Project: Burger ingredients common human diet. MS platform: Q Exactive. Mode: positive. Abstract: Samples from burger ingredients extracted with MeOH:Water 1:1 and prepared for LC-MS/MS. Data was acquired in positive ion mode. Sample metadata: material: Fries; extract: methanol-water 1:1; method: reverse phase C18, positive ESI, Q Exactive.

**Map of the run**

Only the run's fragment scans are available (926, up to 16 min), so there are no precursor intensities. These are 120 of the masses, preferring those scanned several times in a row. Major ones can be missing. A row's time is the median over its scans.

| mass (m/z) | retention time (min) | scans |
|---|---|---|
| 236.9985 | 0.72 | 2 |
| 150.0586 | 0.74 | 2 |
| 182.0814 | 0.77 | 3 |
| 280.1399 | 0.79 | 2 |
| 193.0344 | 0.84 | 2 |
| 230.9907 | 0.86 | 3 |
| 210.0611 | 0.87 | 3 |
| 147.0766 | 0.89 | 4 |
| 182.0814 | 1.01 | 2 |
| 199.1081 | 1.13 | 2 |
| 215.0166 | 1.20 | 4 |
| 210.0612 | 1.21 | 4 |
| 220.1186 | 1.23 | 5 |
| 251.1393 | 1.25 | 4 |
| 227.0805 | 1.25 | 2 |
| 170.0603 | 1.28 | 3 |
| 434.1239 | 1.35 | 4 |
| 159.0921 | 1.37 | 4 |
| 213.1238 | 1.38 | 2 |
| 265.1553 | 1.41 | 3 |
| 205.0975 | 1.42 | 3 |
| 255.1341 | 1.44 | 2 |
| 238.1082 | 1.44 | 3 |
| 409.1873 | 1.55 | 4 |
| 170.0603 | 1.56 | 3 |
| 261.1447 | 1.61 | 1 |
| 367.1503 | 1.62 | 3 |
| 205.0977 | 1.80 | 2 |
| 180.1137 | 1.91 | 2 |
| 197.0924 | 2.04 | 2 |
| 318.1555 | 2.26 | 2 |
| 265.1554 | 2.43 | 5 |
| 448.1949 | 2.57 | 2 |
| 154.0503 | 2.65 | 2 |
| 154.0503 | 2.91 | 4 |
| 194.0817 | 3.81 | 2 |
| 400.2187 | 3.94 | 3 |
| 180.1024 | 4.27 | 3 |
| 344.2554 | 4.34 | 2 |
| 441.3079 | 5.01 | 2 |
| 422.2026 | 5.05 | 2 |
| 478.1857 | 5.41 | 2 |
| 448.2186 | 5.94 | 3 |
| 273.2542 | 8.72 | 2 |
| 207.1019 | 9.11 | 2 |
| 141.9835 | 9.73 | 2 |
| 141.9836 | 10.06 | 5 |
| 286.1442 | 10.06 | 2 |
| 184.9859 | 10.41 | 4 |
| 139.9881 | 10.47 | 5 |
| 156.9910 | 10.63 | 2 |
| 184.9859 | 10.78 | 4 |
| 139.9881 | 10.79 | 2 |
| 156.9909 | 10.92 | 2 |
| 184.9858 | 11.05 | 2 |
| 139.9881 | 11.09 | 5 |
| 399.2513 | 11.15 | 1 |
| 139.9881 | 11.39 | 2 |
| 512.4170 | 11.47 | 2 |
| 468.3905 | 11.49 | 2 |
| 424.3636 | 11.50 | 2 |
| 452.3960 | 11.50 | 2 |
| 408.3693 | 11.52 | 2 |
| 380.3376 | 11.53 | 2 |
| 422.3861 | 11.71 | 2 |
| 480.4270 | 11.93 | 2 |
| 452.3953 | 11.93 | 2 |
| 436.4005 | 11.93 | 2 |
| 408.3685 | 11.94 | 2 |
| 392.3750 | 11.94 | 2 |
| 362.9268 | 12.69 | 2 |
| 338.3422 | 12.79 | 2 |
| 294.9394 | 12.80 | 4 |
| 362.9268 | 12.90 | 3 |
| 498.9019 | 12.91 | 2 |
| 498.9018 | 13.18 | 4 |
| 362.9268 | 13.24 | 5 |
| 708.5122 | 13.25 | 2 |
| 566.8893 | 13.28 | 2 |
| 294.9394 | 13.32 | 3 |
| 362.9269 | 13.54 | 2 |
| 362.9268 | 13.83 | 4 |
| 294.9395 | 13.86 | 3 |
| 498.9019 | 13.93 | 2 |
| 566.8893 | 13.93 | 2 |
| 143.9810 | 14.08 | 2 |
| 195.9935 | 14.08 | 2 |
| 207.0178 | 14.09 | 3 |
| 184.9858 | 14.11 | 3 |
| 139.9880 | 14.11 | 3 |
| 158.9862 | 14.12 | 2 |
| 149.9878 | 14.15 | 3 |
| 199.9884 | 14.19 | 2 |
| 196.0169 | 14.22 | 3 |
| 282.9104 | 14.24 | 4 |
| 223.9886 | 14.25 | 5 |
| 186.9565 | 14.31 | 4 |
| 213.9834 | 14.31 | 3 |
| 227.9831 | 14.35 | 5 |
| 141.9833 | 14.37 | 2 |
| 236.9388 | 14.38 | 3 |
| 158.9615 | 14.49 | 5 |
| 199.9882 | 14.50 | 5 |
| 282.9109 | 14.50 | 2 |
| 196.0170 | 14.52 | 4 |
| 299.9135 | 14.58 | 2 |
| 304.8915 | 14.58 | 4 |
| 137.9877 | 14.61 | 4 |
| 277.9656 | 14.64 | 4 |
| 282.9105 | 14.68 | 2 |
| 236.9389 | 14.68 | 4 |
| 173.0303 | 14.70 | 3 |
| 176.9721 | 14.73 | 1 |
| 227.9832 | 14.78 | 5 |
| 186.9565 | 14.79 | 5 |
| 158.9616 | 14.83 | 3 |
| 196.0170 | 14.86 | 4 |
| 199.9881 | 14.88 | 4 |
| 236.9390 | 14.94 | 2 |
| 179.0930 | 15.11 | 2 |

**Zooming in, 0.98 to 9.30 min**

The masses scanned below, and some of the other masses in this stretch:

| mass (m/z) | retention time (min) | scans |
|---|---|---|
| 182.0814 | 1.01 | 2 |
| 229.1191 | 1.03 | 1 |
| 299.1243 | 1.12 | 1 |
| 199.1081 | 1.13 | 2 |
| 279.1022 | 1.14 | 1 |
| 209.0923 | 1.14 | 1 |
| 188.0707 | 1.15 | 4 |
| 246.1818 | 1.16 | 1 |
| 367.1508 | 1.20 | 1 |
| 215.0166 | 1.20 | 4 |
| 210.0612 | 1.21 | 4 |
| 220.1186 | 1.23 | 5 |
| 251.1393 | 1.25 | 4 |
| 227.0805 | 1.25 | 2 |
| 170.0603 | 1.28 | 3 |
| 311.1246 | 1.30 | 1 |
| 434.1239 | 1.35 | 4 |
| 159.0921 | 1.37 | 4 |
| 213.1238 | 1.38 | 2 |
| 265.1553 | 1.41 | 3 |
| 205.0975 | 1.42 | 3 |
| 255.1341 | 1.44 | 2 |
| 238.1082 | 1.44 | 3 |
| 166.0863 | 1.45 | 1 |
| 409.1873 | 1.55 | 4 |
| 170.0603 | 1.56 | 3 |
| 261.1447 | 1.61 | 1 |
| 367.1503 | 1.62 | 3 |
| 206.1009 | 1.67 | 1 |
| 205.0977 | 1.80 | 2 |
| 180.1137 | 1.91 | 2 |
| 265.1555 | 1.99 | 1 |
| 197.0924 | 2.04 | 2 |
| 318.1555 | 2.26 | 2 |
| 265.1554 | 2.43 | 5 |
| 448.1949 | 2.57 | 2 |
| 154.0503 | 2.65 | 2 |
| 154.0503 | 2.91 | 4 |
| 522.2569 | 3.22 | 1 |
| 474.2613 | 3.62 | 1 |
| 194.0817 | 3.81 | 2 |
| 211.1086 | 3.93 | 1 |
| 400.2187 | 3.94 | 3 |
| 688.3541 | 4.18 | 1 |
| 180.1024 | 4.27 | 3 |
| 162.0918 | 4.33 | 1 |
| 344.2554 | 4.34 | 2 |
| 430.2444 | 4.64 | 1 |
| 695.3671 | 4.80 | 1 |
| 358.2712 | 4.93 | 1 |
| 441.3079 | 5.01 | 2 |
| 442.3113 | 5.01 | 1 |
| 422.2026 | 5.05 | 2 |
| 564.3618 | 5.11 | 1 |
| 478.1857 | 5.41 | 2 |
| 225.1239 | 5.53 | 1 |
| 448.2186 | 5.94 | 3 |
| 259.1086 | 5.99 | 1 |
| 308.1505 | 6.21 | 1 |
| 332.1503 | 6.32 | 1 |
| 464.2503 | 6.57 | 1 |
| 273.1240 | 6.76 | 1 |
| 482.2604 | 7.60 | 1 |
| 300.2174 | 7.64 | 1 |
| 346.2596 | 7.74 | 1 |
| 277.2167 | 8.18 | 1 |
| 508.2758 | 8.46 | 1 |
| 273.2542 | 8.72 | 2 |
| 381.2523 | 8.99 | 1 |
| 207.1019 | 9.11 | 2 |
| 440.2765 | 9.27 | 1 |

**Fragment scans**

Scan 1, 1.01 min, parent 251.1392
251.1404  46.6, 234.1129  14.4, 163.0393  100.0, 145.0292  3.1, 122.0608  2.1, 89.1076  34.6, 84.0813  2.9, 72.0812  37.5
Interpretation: Tentative: Caffeoyl putrescin (C13H18N2O3, [M+H]+), NCCCCNC(=O)C=Cc1ccc(O)c(O)c1, or a close isomer. (Phenylpropanoids and polyketides > Cinnamic acids and derivatives).
Peaks:
72.0812 C4H10N+ (C9H9NO3 lost)
89.1076 C4H13N2+ (C9H6O3 lost)
163.0393 C9H7O3+ (C4H12N2 lost)
234.1129 C13H16NO3+ (NH3 lost)
251.1404 precursor

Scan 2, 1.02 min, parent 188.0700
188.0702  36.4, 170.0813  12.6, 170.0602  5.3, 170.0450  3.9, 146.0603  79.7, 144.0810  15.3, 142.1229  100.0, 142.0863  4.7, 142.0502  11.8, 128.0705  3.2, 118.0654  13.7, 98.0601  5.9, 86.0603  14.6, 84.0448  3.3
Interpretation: Neutral losses: C2H2O to 146.0603, CO2 to 144.0810. By mass alone: 144.0810 C10H10N+, 118.0654 C8H8N+, 98.0601 C5H8NO+, 86.0603 C4H8NO+.

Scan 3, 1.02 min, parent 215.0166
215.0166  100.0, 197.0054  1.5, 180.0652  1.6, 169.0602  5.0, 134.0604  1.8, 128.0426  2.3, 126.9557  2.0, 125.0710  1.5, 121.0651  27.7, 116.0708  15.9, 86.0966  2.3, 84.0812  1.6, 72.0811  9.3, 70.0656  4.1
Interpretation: Not annotated.

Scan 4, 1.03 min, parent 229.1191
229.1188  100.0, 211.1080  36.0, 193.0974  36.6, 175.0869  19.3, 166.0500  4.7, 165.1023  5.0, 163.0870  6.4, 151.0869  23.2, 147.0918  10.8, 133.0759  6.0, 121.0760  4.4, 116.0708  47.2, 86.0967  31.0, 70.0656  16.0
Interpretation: Tentative composition C10H17N2O4+. Estimated probability 0.84.
Peaks:
70.0656 C4H8N+ (C6H9NO4 lost)
86.0967 C5H12N+ (C5H5NO4 lost)
116.0708 C5H10NO2+ (C5H7NO2 lost)
121.0760 C7H9N2+ (C3H8O4 lost)
133.0759 C8H9N2+
147.0918 C9H11N2+
151.0869 C8H11N2O+ (C2H6O3 lost)
163.0870 C9H11N2O+
165.1023 C9H13N2O+ (CH2O2 + H2O lost)
166.0500 C8H8NO3+
175.0869 C10H11N2O+ (3 H2O lost)
193.0974 C10H13N2O2+ (2 H2O lost)
211.1080 C10H15N2O3+ (H2O lost)
229.1188 precursor

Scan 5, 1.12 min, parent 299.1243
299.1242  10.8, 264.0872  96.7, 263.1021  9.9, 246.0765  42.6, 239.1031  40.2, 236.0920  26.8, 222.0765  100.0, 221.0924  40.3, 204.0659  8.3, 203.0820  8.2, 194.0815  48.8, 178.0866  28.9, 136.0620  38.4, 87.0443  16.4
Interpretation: Ion formula C13H19N2O6+; adduct and structure open. Estimated probability 0.94.
Peaks:
87.0443 C4H7O2+
178.0866 C10H12NO2+ (C3H7NO4 lost)
194.0815 C10H12NO3+ (C3H7NO3 lost)
203.0820 C11H11N2O2+
204.0659 C11H10NO3+
221.0924 C11H13N2O3+ (C2H6O3 lost)
222.0765 C11H12NO4+ (C2H7NO2 lost)
236.0920 C12H14NO4+ (CH5NO2 lost)
239.1031 C11H15N2O4+ (C2H4O2 lost)
246.0765 C13H12NO4+ (2 H2O + NH3 lost)
263.1021 C13H15N2O4+ (2 H2O lost)
264.0872 C13H14NO5+ (H2O + NH3 lost)
299.1242 precursor

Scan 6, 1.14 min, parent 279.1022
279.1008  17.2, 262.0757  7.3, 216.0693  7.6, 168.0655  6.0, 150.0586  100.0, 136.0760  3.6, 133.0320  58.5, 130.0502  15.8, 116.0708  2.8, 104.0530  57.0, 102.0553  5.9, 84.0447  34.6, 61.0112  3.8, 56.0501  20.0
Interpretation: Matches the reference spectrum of gamma-Glutamylmethionine. Formula C10H18N2O5S, ion [M+H]+, structure CSCCC(N=C(O)CCC(N)C(=O)O)C(=O)O. Stereochemistry is not determined.
Peaks:
56.0501 C3H6N+
61.0112 C2H5S+
84.0447 C4H6NO+ (C6H13NO4S lost)
102.0553 C4H8NO2+ (*CCC(N)C(=O)O)
104.0530 C4H10NS+ (C6H9NO5 lost)
130.0502 C5H8NO3+ (C5H11NO2S lost)
133.0320 C5H9O2S+ (*C(CCSC)C(=O)O)
150.0586 C5H12NO2S+ (C5H7NO3 lost)
168.0655 C8H10NO3+
216.0693 C9H14NO3S+ (CH5NO2 lost)
262.0757 C10H16NO5S+ (NH3 lost)
279.1008 precursor

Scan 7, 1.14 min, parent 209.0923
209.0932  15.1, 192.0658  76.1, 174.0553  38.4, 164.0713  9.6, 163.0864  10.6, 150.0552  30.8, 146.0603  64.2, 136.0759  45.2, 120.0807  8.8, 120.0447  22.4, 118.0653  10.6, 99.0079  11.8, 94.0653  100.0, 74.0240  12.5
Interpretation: Neutral formula C10H12N2O3 ([M+H]+); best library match Kynurenine, SMILES Nc1ccccc1C(=O)CC(N)C(=O)O. A positional isomer or stereoisomer could give the same spectrum. Class: Organic oxygen compounds / Organooxygen compounds.
Peaks:
74.0240 C2H4NO2+ (C8H9NO lost)
94.0653 C6H8N+ (*c1ccccc1N)
99.0079 C4H3O3+ (C6H10N2 lost)
118.0653 C8H8N+ (C2H5NO3 lost)
120.0447 C7H6NO+ (*C(=O)c1ccccc1N)
136.0759 C8H10NO+ (*CC(=O)c1ccccc1N)
146.0603 C9H8NO+ (CH5NO2 lost)
150.0552 C8H8NO2+ (C2H5NO lost)
163.0864 C9H11N2O+ (CH2O2 lost)
164.0713 C9H10NO2+ (CH3NO lost)
174.0553 C10H8NO2+ (H2O + NH3 lost)
192.0658 C10H10NO3+ (NH3 lost)
209.0932 precursor

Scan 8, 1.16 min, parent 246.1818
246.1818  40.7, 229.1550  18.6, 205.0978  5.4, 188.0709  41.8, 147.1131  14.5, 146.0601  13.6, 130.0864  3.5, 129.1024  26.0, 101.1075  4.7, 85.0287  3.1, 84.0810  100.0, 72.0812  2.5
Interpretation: C11H24N3O3+; most likely C11H23N3O3 as [M+H]+. No structure assigned. Estimated probability 0.94. Likely class: Carboxylic acids and derivatives.
Peaks:
84.0810 C5H10N+ (C6H14N2O3 lost)
101.1075 C5H13N2+ (C6H11NO3 lost)
129.1024 C6H13N2O+ (C5H11NO2 lost)
147.1131 C6H15N2O2+ (C5H9NO lost)
229.1550 C11H21N2O3+ (NH3 lost)
246.1818 precursor

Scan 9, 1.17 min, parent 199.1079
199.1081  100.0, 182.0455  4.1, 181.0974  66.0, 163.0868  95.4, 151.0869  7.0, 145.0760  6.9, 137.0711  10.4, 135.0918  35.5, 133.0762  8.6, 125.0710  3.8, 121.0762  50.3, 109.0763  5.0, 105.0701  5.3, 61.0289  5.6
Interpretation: C9H15N2O3+; most likely C9H14N2O3 as [M+H]+. No structure assigned. Estimated probability 0.98. Likely class: Diazines.
Structure candidates for C9H14N2O3 [M+H]+, most likely first:
2-Methyl-3-(2',3',4'-trihydroxybutyl)pyrazine, Cc1nccnc1CC(O)C(O)CO 0.26
4-(6-methylpyrazin-2-yl)butane-1,2,3-triol, Cc1cncc(CC(O)C(O)CO)n1 0.22
something else 0.52
Peaks:
61.0289 C2H5O2+ (C7H10N2O lost)
105.0701 C8H9+ (CH6N2O3 lost)
109.0763 C6H9N2+ (C3H6O3 lost)
121.0762 C7H9N2+ (C2H6O3 lost)
133.0762 C8H9N2+
135.0918 C8H11N2+ (CH2O2 + H2O lost)
137.0711 C7H9N2O+ (C2H6O2 lost)
145.0760 C9H9N2+ (3 H2O lost)
151.0869 C8H11N2O+ (CH4O2 lost)
163.0868 C9H11N2O+ (2 H2O lost)
181.0974 C9H13N2O2+ (H2O lost)
199.1081 precursor

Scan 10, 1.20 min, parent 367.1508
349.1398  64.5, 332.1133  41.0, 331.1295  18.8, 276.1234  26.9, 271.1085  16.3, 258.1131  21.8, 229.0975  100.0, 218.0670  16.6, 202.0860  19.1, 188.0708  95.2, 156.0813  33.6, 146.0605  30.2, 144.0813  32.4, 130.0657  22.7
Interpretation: Likely 1-beta-D-Glucopyranosyl-L-tryptophan, NC(Cc1cn(C2OC(CO)C(O)C(O)C2O)c2ccccc12)C(=O)O or a close isomer (C17H22N2O7, [M+H]+). Estimated probability 0.86.
Peaks:
130.0657 C9H8N+
144.0813 C10H10N+
146.0605 C9H8NO+
156.0813 C11H10N+
188.0708 C11H10NO2+ (C6H13NO5 lost)
202.0860 C12H12NO2+ (C5H11NO5 lost)
218.0670 C8H12NO6+ (C9H11NO lost)
229.0975 C13H13N2O2+ (C4H10O5 lost)
258.1131 C15H16NO3+ (C2H7NO4 lost)
271.1085 C15H15N2O3+
276.1234 C15H18NO4+ (C2H5NO3 lost)
331.1295 C17H19N2O5+ (2 H2O lost)
332.1133 C17H18NO6+ (H2O + NH3 lost)
349.1398 C17H21N2O6+ (H2O lost)

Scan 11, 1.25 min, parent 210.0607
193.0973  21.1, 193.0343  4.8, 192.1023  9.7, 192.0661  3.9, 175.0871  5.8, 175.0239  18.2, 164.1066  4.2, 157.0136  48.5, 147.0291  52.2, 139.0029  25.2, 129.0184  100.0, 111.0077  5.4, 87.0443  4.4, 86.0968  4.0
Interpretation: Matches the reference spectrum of Citric acid. Formula C6H8O7, ion [M+NH4]+, structure O=C(O)CC(O)(CC(=O)O)C(=O)O. Belongs to Organic acids and derivatives / Carboxylic acids and derivatives.
Peaks:
111.0077 C5H3O3+
129.0184 C5H5O4+
147.0291 C5H7O5+ (CH5NO2 lost)
157.0136 C6H5O5+ (2 H2O + NH3 lost)
175.0239 C6H7O6+ (H2O + NH3 lost)
193.0343 C6H9O7+ (NH3 lost)

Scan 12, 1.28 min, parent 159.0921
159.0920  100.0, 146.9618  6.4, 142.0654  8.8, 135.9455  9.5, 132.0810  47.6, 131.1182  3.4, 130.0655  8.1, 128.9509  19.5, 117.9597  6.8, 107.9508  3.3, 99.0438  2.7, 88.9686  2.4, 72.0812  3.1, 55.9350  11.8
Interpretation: Ion formula C10H11N2+; adduct and structure open. May be an in-source fragment. Estimated probability 0.93.
Peaks:
130.0655 C9H8N+ (CH3N lost)
132.0810 C9H10N+ (HCN lost)
142.0654 C10H8N+ (NH3 lost)
159.0920 precursor

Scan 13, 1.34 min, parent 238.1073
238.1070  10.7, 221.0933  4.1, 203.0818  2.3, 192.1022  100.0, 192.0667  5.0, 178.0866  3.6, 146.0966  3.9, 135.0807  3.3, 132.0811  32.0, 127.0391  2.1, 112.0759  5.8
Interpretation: C12H16NO4+; most likely C12H15NO4 as [M+H]+. No structure assigned. Estimated probability 0.99. Likely class: Carboxylic acids and derivatives.
Structure candidates for C12H15NO4 [M+H]+, most likely first:
2-(2-carboxyethylamino)-3-phenylpropanoic acid, O=C(O)CCNC(Cc1ccccc1)C(=O)O (in silico) 0.20
2-(2-phenylethylamino)butanedioic acid, O=C(O)CC(NCCc1ccccc1)C(=O)O 0.03
something else 0.77
Peaks:
112.0759 C6H10NO+ (C6H6O3 lost)
132.0811 C9H10N+ (C3H6O4 lost)
192.0667 C10H10NO3+ (C2H6O lost)
192.1022 C11H14NO2+ (CH2O2 lost)
238.1070 precursor

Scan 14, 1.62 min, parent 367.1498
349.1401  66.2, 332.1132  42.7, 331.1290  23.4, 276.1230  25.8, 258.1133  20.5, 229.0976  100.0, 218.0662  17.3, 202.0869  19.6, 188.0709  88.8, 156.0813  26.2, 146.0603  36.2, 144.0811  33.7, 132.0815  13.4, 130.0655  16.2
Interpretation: Tentative: 1-beta-D-Glucopyranosyl-L-tryptophan (C17H22N2O7, [M+H]+), NC(Cc1cn(C2OC(CO)C(O)C(O)C2O)c2ccccc12)C(=O)O, or a close isomer.
Peaks:
130.0655 C9H8N+
132.0815 C9H10N+
144.0811 C10H10N+
146.0603 C9H8NO+
156.0813 C11H10N+
188.0709 C11H10NO2+ (C6H13NO5 lost)
202.0869 C12H12NO2+ (C5H11NO5 lost)
218.0662 C8H12NO6+ (C9H11NO lost)
229.0976 C13H13N2O2+ (C4H10O5 lost)
258.1133 C15H16NO3+ (C2H7NO4 lost)
276.1230 C15H18NO4+ (C2H5NO3 lost)
332.1132 C17H18NO6+ (H2O + NH3 lost)

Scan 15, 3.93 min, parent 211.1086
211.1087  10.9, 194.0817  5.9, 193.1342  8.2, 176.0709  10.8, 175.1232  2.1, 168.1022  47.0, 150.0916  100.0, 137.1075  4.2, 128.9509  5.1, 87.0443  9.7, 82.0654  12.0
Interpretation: C10H15N2O3+; most likely C10H14N2O3 as [M+H]+. No structure assigned. Estimated probability 0.85.
Peaks:
82.0654 C5H8N+ (C5H7NO3 lost)
87.0443 C4H7O2+ (C6H8N2O lost)
137.1075 C8H13N2+ (C2H2O3 lost)
150.0916 C9H12NO+ (CH3NO2 lost)
168.1022 C9H14NO2+ (HNCO lost)
176.0709 C10H10NO2+ (H2O + NH3 lost)
194.0817 C10H12NO3+ (NH3 lost)
211.1087 precursor

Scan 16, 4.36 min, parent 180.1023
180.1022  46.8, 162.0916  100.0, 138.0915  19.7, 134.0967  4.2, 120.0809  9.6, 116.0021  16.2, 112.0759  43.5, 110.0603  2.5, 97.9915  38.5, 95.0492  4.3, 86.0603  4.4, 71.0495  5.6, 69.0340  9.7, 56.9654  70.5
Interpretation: C10H14NO2+; most likely C10H13NO2 as [M+H]+. No structure assigned. Estimated probability 0.90.
Peaks:
69.0340 C4H5O+ (C6H9NO lost)
71.0495 C4H7O+ (C6H7NO lost)
86.0603 C4H8NO+ (C6H6O lost)
95.0492 C6H7O+ (C4H7NO lost)
112.0759 C6H10NO+ (C4H4O lost)
120.0809 C8H10N+ (C2H4O2 lost)
134.0967 C9H12N+ (CH2O2 lost)
138.0915 C8H12NO+ (C2H2O lost)
162.0916 C10H12NO+ (H2O lost)
180.1022 precursor

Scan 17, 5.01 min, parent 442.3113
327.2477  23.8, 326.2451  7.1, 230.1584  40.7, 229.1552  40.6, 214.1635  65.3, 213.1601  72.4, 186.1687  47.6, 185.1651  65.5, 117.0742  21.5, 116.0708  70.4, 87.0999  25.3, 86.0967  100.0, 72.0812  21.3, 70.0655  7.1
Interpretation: Tentative composition C22H41N4O5+. What was isolated is the M+1 isotope of that ion. Estimated probability 0.66.

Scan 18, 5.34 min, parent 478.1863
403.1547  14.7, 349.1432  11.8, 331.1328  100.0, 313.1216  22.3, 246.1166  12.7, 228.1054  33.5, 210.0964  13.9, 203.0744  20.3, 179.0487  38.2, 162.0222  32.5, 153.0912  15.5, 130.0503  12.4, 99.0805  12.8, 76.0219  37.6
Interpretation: C19H32N3O9S+; most likely C19H31N3O9S as [M+H]+. No structure assigned. Estimated probability 0.98. Likely class: Carboxylic acids and derivatives.
Structure candidates for C19H31N3O9S [M+H]+, most likely first:
CCCCCC(=O)C(CC(=O)O)SCC(NC(=O)CCC(N)C(=O)O)C(=O)NCC(=O)O (in silico) 0.05
NC(CCC(=O)NC(CSC1CC(=O)OC1CCCCCO)C(=O)NCC(=O)O)C(=O)O (in silico) 0.04
CCCCCC(=O)CC(SCC(NC(=O)CCC(N)C(=O)O)C(=O)NCC(=O)O)C(=O)O (in silico) 0.03
something else 0.88
Peaks:
76.0219 C2H6NS+
99.0805 C6H11O+
130.0503 C5H8NO3+
153.0912 C9H13O2+
162.0222 C5H8NO3S+
203.0744 C9H15O3S+
228.1054 C11H18NO2S+
246.1166 C11H20NO3S+
313.1216 C14H21N2O4S+ (C5H11NO5 lost)
331.1328 C14H23N2O5S+ (C5H9NO4 lost)
349.1432 C14H25N2O6S+ (C5H7NO3 lost)
403.1547 C17H27N2O7S+ (C2H5NO2 lost)

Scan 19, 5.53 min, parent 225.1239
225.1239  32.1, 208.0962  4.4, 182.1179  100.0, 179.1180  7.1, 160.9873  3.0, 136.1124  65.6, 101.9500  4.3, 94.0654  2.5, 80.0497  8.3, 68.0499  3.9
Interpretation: C11H17N2O3+; most likely C11H16N2O3 as [M+H]+. No structure assigned. Estimated probability 0.99. Likely class: Carboxylic acids and derivatives.
Peaks:
80.0497 C5H6N+ (C6H11NO3 lost)
136.1124 C9H14N+ (C2H3NO3 lost)
179.1180 C10H15N2O+ (CH2O2 lost)
182.1179 C10H16NO2+ (HNCO lost)
208.0962 C11H14NO3+ (NH3 lost)
225.1239 precursor

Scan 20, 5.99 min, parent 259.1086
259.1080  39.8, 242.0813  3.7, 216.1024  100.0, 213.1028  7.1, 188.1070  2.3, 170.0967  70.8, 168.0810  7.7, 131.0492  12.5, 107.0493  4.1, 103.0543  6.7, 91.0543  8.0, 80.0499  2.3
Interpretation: C14H15N2O3+; most likely C14H14N2O3 as [M+H]+. No structure assigned. Estimated probability 0.96.
Structure candidates for C14H14N2O3 [M+H]+, most likely first:
NC(=O)c1ccn(C(Cc2ccccc2)C(=O)O)c1 (in silico) 0.13
something else 0.87
Peaks:
91.0543 C7H7+ (C7H8N2O3 lost)
103.0543 C8H7+ (C6H8N2O3 lost)
107.0493 C7H7O+ (C7H8N2O2 lost)
131.0492 C9H7O+ (C5H8N2O2 lost)
168.0810 C12H10N+ (C2H5NO3 lost)
170.0967 C12H12N+ (C2H3NO3 lost)
213.1028 C13H13N2O+ (CH2O2 lost)
216.1024 C13H14NO2+ (HNCO lost)
259.1080 precursor

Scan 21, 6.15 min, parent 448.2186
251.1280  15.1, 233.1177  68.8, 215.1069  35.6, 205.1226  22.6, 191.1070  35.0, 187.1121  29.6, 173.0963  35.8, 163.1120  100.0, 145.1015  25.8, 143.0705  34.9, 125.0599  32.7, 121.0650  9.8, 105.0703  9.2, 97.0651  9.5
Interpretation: C20H34NO10+; most likely C20H30O10 as [M+NH4]+. No structure assigned. Estimated probability 0.99.
Structure candidates for C20H30O10 [M+NH4]+, most likely first:
CC(C=CC(=O)O)=CC=CCC(OC1OC(CO)C(O)C(O)C1O)C(C)CC(=O)O 0.41
something else 0.59
Peaks:
97.0651 C6H9O+
105.0703 C8H9+
121.0650 C8H9O+
125.0599 C7H9O2+
143.0705 C7H11O3+
145.1015 C11H13+
163.1120 C11H15O+
173.0963 C12H13O+
187.1121 C13H15O+
191.1070 C12H15O2+
205.1226 C13H17O2+
215.1069 C14H15O2+
233.1177 C14H17O3+
251.1280 C14H19O4+ (C6H15NO6 lost)

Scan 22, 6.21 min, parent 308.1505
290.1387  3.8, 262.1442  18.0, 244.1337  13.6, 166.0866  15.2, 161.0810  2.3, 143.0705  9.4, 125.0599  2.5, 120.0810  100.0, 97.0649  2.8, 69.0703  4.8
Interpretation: C16H22NO5+; most likely C16H21NO5 as [M+H]+. No structure assigned. Estimated probability 1.00. Likely class: Carboxylic acids and derivatives.
Structure candidates for C16H21NO5 [M+H]+, most likely first:
7-[[(1S)-1-carboxy-2-phenylethyl]amino]-7-oxoheptanoic acid, O=C(O)CCCCCC(=O)NC(Cc1ccccc1)C(=O)O (in silico) 0.23
something else 0.77
Peaks:
69.0703 C5H9+
120.0810 C8H10N+ (C8H12O5 lost)
143.0705 C7H11O3+ (C9H11NO2 lost)
166.0866 C9H12NO2+ (C7H10O3 lost)
244.1337 C15H18NO2+ (CH2O2 + H2O lost)
262.1442 C15H20NO3+ (CH2O2 lost)

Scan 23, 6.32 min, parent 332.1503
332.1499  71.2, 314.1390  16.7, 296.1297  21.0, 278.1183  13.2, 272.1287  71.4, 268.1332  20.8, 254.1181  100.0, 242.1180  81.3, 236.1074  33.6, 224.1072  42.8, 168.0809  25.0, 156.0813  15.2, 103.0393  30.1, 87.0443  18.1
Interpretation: C18H22NO5+; most likely C18H21NO5 as [M+H]+. No structure assigned. Estimated probability 0.92.
Peaks:
87.0443 C4H7O2+
103.0393 C4H7O3+
156.0813 C11H10N+ (C7H12O5 lost)
168.0809 C12H10N+ (C6H12O5 lost)
224.1072 C15H14NO+ (C3H8O4 lost)
236.1074 C16H14NO+
242.1180 C15H16NO2+ (C3H6O3 lost)
254.1181 C16H16NO2+ (C2H6O3 lost)
268.1332 C17H18NO2+ (CH2O2 + H2O lost)
272.1287 C16H18NO3+ (C2H4O2 lost)
278.1183 C18H16NO2+ (3 H2O lost)
296.1297 C18H18NO3+ (2 H2O lost)
314.1390 C18H20NO4+ (H2O lost)
332.1499 precursor

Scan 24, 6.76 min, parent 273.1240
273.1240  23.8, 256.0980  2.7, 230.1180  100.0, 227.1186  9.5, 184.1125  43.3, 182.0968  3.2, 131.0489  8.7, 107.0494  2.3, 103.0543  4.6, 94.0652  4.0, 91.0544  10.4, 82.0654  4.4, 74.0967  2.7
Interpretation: C15H17N2O3+; most likely C15H16N2O3 as [M+H]+. No structure assigned. Estimated probability 1.00.
Peaks:
82.0654 C5H8N+ (C10H9NO3 lost)
91.0544 C7H7+ (C8H10N2O3 lost)
103.0543 C8H7+ (C7H10N2O3 lost)
131.0489 C9H7O+ (C6H10N2O2 lost)
184.1125 C13H14N+ (C2H3NO3 lost)
227.1186 C14H15N2O+ (CH2O2 lost)
230.1180 C14H16NO2+ (HNCO lost)
273.1240 precursor

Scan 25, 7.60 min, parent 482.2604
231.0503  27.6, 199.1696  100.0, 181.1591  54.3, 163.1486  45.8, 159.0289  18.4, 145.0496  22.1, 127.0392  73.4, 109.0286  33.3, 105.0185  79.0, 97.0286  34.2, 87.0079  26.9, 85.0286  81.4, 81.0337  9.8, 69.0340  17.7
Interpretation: C21H40NO11+; most likely C21H36O11 as [M+NH4]+. No structure assigned. Estimated probability 0.99.
Peaks:
69.0340 C4H5O+
81.0337 C5H5O+
85.0286 C4H5O2+
87.0079 C3H3O3+
97.0286 C5H5O2+
105.0185 C3H5O4+
109.0286 C6H5O2+
127.0392 C6H7O3+
145.0496 C6H9O4+
159.0289 C6H7O5+
163.1486 C12H19+
181.1591 C12H21O+
199.1696 C12H23O2+
231.0503 C9H11O7+

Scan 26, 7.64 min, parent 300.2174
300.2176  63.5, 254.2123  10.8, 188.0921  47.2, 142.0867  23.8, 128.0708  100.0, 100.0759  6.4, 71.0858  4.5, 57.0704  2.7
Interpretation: C16H30NO4+; most likely C16H29NO4 as [M+H]+. No structure assigned. Estimated probability 0.99. Likely class: Carboxylic acids and derivatives.
Structure candidates for C16H29NO4 [M+H]+, most likely first:
4-(2-ethylhexoxy)-4-oxo-2-pyrrolidin-1-ylbutanoic acid, CCCCC(CC)COC(=O)CC(C(=O)O)N1CCCC1 0.22
CCCCC(CC)COC(=O)CCN1CCCC1C(=O)O (in silico) 0.08
something else 0.70
Peaks:
71.0858 C5H11+
100.0759 C5H10NO+
128.0708 C6H10NO2+ (C10H20O2 lost)
142.0867 C7H12NO2+ (C9H18O2 lost)
188.0921 C8H14NO4+ (C8H16 lost)
254.2123 C15H28NO2+ (CH2O2 lost)
300.2176 precursor

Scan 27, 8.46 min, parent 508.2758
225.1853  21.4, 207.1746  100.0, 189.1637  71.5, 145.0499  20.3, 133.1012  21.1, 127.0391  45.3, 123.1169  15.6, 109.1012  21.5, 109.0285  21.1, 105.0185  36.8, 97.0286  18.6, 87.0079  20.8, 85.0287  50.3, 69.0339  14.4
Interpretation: C23H42NO11+; most likely C23H38O11 as [M+NH4]+. No structure assigned. Estimated probability 0.99.
Peaks:
69.0339 C4H5O+
85.0287 C4H5O2+
87.0079 C3H3O3+
97.0286 C5H5O2+
105.0185 C3H5O4+
109.0285 C6H5O2+
109.1012 C8H13+
123.1169 C9H15+
127.0391 C6H7O3+
133.1012 C10H13+
145.0499 C6H9O4+
189.1637 C14H21+
207.1746 C14H23O+
225.1853 C14H25O2+

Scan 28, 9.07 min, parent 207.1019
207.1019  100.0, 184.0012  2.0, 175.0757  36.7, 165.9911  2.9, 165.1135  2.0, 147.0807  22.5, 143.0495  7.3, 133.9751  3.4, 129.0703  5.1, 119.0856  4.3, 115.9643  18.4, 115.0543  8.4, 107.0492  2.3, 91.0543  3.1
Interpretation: Ion formula C12H15O3+; adduct and structure open. Estimated probability 1.00.
Structure candidates for C12H16O4 [M+H-H2O]+, most likely first:
COc1cc(C=CC(C)O)cc(OC)c1O (in silico) 0.13
something else 0.87
Peaks:
91.0543 C7H7+ (C5H8O3 lost)
107.0492 C7H7O+ (C5H8O2 lost)
115.0543 C9H7+ (C3H8O3 lost)
119.0856 C9H11+ (C3H4O3 lost)
129.0703 C10H9+ (C2H6O3 lost)
143.0495 C10H7O+
147.0807 C10H11O+ (C2H4O2 lost)
175.0757 C11H11O2+ (CH4O lost)
207.1019 precursor

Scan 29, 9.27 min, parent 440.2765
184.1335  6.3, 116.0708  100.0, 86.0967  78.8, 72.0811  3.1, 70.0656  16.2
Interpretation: C22H38N3O6+; most likely C22H37N3O6 as [M+H]+. No structure assigned. Estimated probability 0.93. Likely class: Carboxylic acids and derivatives.
Peaks:
70.0656 C4H8N+
86.0967 C5H12N+
116.0708 C5H10NO2+
184.1335 C10H18NO2+

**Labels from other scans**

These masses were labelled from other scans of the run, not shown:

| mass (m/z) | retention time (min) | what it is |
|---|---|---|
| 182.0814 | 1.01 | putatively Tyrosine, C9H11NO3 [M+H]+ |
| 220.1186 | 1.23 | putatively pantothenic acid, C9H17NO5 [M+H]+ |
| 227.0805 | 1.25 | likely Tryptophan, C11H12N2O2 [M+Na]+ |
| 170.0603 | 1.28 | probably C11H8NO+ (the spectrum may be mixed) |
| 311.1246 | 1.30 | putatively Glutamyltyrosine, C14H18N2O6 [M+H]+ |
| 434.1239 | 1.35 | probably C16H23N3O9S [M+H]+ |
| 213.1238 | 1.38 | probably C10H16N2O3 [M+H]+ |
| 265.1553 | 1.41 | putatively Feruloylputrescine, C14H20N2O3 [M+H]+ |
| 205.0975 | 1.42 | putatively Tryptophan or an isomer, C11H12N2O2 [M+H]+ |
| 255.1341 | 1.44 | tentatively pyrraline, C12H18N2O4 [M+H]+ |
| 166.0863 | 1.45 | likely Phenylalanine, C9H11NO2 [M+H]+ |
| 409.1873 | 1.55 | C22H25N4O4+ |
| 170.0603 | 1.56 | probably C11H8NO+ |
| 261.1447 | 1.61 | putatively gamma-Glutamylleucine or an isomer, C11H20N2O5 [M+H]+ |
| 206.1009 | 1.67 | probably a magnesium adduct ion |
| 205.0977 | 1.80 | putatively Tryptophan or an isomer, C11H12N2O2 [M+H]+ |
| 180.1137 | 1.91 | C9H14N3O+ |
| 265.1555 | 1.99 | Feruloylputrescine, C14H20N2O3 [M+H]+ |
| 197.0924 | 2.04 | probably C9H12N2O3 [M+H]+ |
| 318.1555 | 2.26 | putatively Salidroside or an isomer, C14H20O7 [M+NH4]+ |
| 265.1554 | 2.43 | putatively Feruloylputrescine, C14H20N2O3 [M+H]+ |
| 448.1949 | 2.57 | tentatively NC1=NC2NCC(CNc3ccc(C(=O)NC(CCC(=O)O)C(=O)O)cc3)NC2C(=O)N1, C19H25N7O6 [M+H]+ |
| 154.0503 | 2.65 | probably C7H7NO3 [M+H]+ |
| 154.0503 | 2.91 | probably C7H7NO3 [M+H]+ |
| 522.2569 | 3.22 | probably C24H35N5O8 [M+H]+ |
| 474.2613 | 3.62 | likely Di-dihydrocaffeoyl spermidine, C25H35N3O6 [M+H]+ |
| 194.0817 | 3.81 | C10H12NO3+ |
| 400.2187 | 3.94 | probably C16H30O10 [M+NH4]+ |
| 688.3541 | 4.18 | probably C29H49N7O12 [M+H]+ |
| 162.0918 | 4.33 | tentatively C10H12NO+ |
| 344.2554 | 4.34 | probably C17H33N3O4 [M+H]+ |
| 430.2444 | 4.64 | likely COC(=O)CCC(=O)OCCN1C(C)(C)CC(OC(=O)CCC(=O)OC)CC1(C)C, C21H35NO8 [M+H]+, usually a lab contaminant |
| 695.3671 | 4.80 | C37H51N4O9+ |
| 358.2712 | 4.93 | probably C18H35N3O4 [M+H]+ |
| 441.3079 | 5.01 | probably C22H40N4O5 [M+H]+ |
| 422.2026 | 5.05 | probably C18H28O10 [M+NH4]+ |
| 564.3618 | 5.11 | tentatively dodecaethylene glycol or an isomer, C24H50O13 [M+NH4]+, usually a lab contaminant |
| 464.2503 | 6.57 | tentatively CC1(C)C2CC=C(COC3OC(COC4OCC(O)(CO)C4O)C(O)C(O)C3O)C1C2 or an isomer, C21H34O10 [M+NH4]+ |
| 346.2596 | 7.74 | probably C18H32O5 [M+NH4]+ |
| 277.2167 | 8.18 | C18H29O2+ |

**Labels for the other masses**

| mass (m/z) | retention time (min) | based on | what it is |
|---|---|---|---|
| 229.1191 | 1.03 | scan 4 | tentatively C10H17N2O4+ |
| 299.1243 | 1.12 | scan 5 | C13H19N2O6+ |
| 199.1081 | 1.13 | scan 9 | probably C9H14N2O3 [M+H]+ |
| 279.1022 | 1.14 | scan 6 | putatively gamma-Glutamylmethionine, C10H18N2O5S [M+H]+ |
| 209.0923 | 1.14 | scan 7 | putatively Kynurenine, C10H12N2O3 [M+H]+ |
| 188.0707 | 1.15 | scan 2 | unlabelled |
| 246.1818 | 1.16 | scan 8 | probably C11H23N3O3 [M+H]+ |
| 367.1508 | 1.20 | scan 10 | likely 1-beta-D-Glucopyranosyl-L-tryptophan or an isomer, C17H22N2O7 [M+H]+ |
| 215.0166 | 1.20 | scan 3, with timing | probably [M+Na]+ of the molecule that gives 210.0612 (putatively Citric acid) |
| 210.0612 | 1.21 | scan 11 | putatively Citric acid, C6H8O7 [M+NH4]+ |
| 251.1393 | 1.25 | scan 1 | tentatively Caffeoyl putrescin or an isomer, C13H18N2O3 [M+H]+ |
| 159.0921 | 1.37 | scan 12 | probably C10H11N2+ |
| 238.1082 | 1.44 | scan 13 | probably C12H15NO4 [M+H]+ |
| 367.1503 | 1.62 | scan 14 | tentatively 1-beta-D-Glucopyranosyl-L-tryptophan or an isomer, C17H22N2O7 [M+H]+ |
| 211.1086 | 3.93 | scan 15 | probably C10H14N2O3 [M+H]+ |
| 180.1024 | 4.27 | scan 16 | probably C10H13NO2 [M+H]+ |
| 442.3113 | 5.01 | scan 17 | perhaps an isotope peak of C22H41N4O5+ |
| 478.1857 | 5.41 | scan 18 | probably C19H31N3O9S [M+H]+ |
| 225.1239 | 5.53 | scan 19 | probably C11H16N2O3 [M+H]+ |
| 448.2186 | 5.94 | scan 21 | probably C20H30O10 [M+NH4]+ |
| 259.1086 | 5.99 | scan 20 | probably C14H14N2O3 [M+H]+ |
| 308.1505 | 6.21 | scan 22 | probably C16H21NO5 [M+H]+ |
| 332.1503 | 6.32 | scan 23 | probably C18H21NO5 [M+H]+ |
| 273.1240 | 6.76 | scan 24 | probably C15H16N2O3 [M+H]+ |
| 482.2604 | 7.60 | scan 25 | probably C21H36O11 [M+NH4]+ |
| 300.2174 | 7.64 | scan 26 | probably C16H29NO4 [M+H]+ |
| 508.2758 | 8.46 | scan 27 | probably C23H38O11 [M+NH4]+ |
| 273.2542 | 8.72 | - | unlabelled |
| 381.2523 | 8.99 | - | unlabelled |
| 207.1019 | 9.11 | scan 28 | C12H15O3+ |
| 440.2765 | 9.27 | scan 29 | probably C22H37N3O6 [M+H]+ |

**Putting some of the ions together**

- At 1.21 min, 2 masses probably come from one molecule, putatively Citric acid (C6H8O7): 210.0612 [M+NH4]+ and 215.0166 [M+Na]+.